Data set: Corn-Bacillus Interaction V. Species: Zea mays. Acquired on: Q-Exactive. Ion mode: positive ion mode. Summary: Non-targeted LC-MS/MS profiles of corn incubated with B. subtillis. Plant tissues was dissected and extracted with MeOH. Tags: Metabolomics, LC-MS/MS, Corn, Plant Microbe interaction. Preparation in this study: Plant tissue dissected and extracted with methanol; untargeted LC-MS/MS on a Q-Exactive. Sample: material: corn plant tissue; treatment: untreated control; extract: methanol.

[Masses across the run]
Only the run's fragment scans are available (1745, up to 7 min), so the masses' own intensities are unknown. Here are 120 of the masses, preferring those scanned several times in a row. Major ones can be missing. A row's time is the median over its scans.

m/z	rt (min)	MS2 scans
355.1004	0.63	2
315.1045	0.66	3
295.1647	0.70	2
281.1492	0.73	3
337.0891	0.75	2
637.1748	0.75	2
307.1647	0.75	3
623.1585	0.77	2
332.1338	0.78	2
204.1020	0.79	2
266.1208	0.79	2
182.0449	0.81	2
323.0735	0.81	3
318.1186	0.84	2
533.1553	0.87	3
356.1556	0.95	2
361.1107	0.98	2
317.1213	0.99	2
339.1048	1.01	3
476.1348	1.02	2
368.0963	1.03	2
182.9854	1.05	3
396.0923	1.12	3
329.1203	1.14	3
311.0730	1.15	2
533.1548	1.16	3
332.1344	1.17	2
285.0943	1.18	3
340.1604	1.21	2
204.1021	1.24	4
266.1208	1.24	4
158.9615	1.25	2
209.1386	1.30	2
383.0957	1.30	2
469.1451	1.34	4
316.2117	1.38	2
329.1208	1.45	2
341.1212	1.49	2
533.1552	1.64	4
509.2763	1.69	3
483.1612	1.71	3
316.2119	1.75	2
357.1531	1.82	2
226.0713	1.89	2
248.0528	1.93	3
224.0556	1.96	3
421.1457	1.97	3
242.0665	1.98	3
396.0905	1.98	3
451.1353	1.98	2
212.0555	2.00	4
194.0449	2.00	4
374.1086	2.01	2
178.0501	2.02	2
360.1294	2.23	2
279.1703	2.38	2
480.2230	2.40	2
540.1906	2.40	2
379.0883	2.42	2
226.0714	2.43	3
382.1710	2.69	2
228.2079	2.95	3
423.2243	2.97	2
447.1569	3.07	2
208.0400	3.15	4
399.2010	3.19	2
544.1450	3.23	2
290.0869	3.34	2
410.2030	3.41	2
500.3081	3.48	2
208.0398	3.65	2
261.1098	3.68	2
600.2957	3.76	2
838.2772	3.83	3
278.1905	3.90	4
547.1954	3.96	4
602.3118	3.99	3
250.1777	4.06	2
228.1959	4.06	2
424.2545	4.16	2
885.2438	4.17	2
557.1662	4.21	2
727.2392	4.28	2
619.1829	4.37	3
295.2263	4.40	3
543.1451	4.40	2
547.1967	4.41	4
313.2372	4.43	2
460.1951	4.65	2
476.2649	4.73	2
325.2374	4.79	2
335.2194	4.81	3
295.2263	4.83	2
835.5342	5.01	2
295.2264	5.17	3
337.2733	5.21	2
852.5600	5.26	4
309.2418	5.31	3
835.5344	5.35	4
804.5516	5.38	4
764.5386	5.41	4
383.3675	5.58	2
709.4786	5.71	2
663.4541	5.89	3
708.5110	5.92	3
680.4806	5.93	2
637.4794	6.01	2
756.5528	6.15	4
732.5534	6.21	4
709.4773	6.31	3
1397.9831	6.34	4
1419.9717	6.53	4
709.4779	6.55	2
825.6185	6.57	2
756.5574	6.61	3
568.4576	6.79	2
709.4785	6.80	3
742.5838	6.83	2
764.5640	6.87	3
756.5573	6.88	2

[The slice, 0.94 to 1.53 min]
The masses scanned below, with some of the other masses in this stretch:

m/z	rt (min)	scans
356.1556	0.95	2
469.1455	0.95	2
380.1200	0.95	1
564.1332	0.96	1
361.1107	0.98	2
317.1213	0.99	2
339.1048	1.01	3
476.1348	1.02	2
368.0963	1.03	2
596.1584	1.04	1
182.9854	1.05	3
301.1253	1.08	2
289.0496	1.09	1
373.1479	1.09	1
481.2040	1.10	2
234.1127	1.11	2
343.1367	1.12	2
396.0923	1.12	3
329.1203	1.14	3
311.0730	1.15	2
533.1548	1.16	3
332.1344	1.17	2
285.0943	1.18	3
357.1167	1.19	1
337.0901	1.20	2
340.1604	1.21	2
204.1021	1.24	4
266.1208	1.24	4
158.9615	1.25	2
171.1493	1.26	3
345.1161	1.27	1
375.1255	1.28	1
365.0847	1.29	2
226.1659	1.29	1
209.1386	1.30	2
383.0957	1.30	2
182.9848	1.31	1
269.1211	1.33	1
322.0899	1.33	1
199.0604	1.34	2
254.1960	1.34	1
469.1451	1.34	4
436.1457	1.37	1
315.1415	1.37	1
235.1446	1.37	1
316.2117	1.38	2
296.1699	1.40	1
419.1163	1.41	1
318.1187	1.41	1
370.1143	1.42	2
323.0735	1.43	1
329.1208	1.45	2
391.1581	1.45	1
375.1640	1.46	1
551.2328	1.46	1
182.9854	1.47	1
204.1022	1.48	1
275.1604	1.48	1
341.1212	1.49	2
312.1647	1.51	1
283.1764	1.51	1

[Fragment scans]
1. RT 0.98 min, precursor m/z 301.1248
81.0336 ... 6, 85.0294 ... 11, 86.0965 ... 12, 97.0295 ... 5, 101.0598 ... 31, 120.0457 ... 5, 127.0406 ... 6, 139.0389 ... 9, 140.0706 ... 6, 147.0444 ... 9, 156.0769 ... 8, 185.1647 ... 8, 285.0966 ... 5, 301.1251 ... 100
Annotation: By mass alone: 156.0769 C6H10N3O2+, 101.0598 C5H9O2+, 86.0965 C5H12N+, 81.0336 C5H5O+. Commonly read as 86.0965 (leucine or isoleucine immonium), though other structures fit. No formula scored well. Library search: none.

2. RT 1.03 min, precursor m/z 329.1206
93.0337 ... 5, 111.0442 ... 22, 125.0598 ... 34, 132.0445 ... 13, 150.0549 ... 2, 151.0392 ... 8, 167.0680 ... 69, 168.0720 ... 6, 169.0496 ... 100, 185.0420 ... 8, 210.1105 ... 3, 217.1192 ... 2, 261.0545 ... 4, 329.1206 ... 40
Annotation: Losses from the precursor: C6H10O5 to 167.0680. Ion C13H22NaO8+, likely [M+Na]+ of C13H22O8; structure open.

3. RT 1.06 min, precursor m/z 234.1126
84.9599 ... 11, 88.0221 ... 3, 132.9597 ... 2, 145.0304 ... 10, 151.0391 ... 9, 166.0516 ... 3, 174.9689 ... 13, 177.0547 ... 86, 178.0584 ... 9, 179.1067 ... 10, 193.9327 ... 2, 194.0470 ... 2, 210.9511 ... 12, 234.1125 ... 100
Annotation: Assigned ions: 179.1067 C11H15O2+, 177.0547 C10H9O3+. Ion formula C13H16NO3+; adduct and structure open.

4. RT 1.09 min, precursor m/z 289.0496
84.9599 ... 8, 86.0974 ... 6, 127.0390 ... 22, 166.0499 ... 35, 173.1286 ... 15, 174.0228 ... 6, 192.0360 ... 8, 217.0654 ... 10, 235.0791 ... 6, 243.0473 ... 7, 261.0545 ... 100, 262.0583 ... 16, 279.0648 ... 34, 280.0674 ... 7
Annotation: Reads as iron adduct ion (FeC12H18O3Na+). A better scan would help confirm this.

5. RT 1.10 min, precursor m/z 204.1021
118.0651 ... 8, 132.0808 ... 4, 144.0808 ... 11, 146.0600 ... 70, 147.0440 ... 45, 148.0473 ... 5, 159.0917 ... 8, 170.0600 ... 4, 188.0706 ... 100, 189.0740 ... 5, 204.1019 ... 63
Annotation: Ion formula C12H14NO2+; adduct and structure open.

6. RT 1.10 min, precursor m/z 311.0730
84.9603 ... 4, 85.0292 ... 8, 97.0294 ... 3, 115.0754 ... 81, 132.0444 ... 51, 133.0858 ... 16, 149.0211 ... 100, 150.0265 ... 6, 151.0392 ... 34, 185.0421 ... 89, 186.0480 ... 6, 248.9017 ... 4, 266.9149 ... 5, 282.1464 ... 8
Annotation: Losses from the precursor: C6H10O5 to 149.0211. Ion C12H16NaO8+, likely [M+Na]+ of C12H16O8; structure open.

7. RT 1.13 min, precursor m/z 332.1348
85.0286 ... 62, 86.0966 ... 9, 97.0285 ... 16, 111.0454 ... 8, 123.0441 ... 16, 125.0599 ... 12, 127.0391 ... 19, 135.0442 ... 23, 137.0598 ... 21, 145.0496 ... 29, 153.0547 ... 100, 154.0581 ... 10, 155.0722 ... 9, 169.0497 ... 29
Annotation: Ion C14H22NO8+, likely [M+NH4]+ of C14H18O8; structure open.

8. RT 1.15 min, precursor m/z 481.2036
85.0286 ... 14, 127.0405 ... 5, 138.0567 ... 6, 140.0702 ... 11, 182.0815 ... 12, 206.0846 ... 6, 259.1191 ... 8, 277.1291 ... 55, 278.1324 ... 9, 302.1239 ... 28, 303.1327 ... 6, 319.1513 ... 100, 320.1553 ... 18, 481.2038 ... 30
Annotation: Losses from the precursor: C6H10O5 to 319.1513. Best ion formula, uncertain: C19H33N2O12+. A better scan would help confirm this.

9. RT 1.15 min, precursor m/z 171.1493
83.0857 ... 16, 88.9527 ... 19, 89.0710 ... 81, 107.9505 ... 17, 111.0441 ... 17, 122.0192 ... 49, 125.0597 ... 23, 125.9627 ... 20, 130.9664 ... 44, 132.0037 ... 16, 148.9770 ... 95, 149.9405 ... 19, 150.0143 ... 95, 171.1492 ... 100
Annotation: Best ion formula, uncertain: C9H19N2O+. A better scan would help confirm this. Some main peaks are unassigned, so the spectrum may be mixed.

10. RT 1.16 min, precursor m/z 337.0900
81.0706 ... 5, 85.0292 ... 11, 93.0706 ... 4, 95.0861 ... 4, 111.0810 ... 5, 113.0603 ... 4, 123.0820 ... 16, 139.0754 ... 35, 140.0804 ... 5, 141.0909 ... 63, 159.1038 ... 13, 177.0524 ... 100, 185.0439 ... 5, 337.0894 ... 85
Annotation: Elutes with scan 7, and the two masses fit one molecule, C14H18O8, as [M+NH4]+ there and [M+Na]+ here. The ion is then C14H18NaO8+.

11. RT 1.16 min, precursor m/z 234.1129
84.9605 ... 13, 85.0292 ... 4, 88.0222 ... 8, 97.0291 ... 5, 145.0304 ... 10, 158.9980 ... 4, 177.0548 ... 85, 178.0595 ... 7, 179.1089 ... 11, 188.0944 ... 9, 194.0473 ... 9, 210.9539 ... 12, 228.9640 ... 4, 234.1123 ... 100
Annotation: Best ion formula, uncertain: C13H16NO3+.

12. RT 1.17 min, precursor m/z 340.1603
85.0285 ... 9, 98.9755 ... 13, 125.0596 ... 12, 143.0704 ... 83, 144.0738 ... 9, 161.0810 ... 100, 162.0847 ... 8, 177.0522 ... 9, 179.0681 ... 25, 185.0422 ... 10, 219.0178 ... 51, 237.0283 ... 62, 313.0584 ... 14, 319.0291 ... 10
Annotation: Best ion formula, uncertain: C13H26NO9+. The call may need more than this one scan.

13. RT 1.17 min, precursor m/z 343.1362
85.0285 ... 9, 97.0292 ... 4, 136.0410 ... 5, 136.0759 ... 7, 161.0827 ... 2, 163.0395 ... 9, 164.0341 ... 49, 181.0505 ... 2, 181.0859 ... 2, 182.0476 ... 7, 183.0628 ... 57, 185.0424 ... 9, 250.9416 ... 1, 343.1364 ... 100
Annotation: Best ion formula, uncertain: C14H24NaO8+.

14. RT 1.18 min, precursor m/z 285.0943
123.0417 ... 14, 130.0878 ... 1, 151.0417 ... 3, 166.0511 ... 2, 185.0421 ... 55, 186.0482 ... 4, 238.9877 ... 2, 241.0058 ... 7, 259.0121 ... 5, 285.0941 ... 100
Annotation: Losses from the precursor: C6H10O5 to 123.0417. Ion C11H18NaO7+, likely [M+Na]+ of C11H18O7; structure open. A better scan would help confirm this.

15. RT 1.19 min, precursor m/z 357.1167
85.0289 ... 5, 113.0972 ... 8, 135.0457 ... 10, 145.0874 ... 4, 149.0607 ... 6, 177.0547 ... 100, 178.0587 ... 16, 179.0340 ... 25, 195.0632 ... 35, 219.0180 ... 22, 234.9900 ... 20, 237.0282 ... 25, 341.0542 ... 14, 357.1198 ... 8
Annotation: Losses from the precursor: C6H10O5 to 195.0632. Ion C14H22NaO9+, likely [M+Na]+ of C14H22O9; structure open. A better scan would help confirm this.

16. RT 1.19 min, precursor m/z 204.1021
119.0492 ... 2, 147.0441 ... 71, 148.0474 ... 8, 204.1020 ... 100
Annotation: Ion formula C12H14NO2+; adduct and structure open.

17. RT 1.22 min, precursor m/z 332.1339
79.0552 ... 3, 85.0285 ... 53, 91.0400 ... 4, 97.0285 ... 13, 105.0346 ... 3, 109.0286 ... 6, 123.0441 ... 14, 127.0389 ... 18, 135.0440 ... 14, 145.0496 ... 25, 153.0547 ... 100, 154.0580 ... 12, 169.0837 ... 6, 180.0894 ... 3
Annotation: Ion C14H22NO8+, likely [M+NH4]+ of C14H18O8; structure open.

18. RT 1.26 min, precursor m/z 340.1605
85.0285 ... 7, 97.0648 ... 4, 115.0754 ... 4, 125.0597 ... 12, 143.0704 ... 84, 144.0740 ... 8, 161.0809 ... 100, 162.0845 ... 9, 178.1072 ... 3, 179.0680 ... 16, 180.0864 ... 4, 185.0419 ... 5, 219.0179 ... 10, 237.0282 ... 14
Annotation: Ion C13H26NO9+, likely [M+NH4]+ of C13H22O9; structure open.

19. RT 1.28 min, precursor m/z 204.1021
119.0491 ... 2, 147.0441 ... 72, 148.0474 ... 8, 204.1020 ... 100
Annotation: Ion formula C12H14NO2+; adduct and structure open.

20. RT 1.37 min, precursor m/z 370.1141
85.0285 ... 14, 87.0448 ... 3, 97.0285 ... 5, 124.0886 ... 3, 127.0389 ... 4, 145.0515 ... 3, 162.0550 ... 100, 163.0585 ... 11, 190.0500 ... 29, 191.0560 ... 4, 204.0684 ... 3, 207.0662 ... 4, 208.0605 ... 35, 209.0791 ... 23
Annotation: Ion C16H20NO9+, likely [M+H]+ of C16H19NO9; structure open.
Candidates for C16H19NO9 [M+H]+, with the chance of each: 0.15 7-hydroxy-2-oxindole-3-acetic acid beta-glucoside, O=C(O)CC1C(=O)Nc2c(OC3OC(CO)C(O)C(O)C3O)cccc21; 0.85 not listed

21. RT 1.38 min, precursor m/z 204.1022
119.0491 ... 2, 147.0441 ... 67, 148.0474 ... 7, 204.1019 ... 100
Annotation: Ion formula C12H14NO2+; adduct and structure open.

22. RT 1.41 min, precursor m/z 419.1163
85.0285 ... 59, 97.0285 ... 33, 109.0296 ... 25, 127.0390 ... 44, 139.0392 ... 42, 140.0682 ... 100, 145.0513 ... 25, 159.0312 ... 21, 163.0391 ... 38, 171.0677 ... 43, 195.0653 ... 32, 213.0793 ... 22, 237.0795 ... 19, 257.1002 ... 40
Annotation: By mass alone: 139.0392 C7H7O3+, 127.0390 C6H7O3+, 97.0285 C5H5O2+, 85.0285 C4H5O2+. No formula scored well. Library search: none.

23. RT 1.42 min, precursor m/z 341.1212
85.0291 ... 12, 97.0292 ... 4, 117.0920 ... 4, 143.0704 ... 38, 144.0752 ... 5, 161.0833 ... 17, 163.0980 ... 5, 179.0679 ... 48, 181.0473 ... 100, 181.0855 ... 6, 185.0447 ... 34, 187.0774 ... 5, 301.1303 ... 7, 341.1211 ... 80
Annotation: Assigned product ions: 185.0447 C8H9O5+, 181.0855 C10H13O3+, 181.0473 C7H10NaO4+, 179.0679 C8H12NaO3+, 143.0704 C7H11O3+, 85.0291 C4H5O2+. Ion C14H22NaO8+, likely [M+Na]+ of C14H22O8; structure open.

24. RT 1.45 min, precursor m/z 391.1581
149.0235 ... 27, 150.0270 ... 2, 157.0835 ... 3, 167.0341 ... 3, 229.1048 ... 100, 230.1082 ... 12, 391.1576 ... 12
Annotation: Losses from the precursor: C6H10O5 to 229.1048. Best ion formula, uncertain: C15H28NaO10+.

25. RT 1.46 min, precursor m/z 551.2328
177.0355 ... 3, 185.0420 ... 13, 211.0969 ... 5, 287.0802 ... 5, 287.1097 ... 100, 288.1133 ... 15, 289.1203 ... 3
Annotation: Fragment formulas: 287.1097 C11H20NaO7+, 185.0420 C6H10NaO5+. Best ion formula, uncertain: C22H40NaO14+.

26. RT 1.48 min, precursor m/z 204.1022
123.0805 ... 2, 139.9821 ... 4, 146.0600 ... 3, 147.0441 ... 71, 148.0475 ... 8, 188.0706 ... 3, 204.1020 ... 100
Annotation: Ion formula C12H14NO2+; adduct and structure open.

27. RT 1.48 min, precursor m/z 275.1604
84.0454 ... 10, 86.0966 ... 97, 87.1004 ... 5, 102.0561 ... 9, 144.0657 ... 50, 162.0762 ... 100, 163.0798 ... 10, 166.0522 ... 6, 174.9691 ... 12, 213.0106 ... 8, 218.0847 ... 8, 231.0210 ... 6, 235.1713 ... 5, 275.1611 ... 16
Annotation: Ion C12H23N2O5+, likely [M+H]+ of C12H22N2O5; structure open. A better scan would help confirm this.

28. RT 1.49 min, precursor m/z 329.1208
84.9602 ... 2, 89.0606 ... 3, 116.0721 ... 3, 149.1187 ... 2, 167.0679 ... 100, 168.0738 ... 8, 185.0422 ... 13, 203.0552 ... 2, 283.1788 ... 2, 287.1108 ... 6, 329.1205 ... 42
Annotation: Ion C13H22NaO8+, likely [M+Na]+ of C13H22O8; structure open.

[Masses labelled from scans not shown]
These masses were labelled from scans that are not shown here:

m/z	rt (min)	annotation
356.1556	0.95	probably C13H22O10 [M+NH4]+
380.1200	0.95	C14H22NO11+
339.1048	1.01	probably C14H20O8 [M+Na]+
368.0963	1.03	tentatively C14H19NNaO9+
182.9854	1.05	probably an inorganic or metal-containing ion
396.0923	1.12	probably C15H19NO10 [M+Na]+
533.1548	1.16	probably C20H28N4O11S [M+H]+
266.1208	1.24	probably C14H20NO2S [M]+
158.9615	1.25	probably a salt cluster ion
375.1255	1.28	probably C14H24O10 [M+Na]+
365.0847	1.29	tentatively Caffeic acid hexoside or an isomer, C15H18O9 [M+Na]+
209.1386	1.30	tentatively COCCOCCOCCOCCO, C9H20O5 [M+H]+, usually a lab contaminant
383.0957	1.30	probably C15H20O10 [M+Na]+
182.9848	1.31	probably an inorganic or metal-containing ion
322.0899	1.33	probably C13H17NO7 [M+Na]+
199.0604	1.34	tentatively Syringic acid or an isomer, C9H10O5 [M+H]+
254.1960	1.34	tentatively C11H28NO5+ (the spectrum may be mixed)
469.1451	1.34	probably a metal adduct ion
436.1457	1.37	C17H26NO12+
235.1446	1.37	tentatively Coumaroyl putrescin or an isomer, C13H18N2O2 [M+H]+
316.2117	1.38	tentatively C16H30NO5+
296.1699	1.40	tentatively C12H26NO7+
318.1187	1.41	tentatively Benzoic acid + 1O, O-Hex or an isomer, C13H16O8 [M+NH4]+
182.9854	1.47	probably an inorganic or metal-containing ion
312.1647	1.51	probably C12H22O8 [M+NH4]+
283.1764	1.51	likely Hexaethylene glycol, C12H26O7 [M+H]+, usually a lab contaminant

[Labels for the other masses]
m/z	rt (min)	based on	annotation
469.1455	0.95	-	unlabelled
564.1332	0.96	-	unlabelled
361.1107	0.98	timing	probably [M+Na]+ of the molecule that gives 356.1556 (C13H22O10)
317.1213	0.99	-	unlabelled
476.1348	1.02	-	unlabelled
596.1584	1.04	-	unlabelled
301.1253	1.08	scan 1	unlabelled
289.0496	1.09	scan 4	probably an iron adduct ion
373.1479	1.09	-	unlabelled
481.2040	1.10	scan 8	tentatively C19H33N2O12+
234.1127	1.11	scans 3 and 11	C13H16NO3+
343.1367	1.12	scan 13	tentatively C14H24NaO8+
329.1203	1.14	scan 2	probably C13H22O8 [M+Na]+
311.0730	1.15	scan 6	probably C12H16O8 [M+Na]+
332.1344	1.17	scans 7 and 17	probably C14H18O8 [M+NH4]+
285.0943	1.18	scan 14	probably C11H18O7 [M+Na]+
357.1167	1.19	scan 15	probably C14H22O9 [M+Na]+
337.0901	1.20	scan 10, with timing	probably [M+Na]+ of the molecule that gives 332.1344 (C14H18O8)
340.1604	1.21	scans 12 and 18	probably C13H22O9 [M+NH4]+
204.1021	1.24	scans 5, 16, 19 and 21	C12H14NO2+
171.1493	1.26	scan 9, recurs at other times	tentatively C9H19N2O+ (the spectrum may be mixed) (perhaps background, or a peak's tail)
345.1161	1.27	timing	probably [M+Na]+ of the molecule that gives 340.1604 (C13H22O9)
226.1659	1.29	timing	probably [M+NH4]+ of the molecule that gives 209.1386 (tentatively COCCOCCOCCOCCO), usually a lab contaminant
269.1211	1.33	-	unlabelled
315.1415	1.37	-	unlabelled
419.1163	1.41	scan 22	unlabelled
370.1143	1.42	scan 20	probably C16H19NO9 [M+H]+
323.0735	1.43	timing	probably [M+Na]+ of the molecule that gives 318.1187 (tentatively Benzoic acid + 1O, O-Hex or an isomer)
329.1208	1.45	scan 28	probably C13H22O8 [M+Na]+
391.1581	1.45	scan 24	tentatively C15H28NaO10+
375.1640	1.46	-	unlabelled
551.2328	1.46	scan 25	tentatively C22H40NaO14+
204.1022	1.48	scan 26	C12H14NO2+
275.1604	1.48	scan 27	probably C12H22N2O5 [M+H]+
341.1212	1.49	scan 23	probably C14H22O8 [M+Na]+

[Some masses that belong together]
- At 0.95 min, 2 masses probably come from one molecule, C13H22O10: 356.1556 [M+NH4]+ and 361.1107 [M+Na]+.
- At 1.17 min, 2 masses probably come from one molecule, C14H18O8: 332.1344 [M+NH4]+ and 337.0901 [M+Na]+.
- At 1.21 min, 2 masses probably come from one molecule, C13H22O9: 340.1604 [M+NH4]+ and 345.1161 [M+Na]+.
- At 1.30 min, 2 masses probably come from one molecule, tentatively COCCOCCOCCOCCO (C9H20O5), usually a lab contaminant: 209.1386 [M+H]+ and 226.1659 [M+NH4]+.
- At 1.41 min, 2 masses probably come from one molecule, tentatively Benzoic acid + 1O, O-Hex or an isomer (C13H16O8): 318.1187 [M+NH4]+ and 323.0735 [M+Na]+.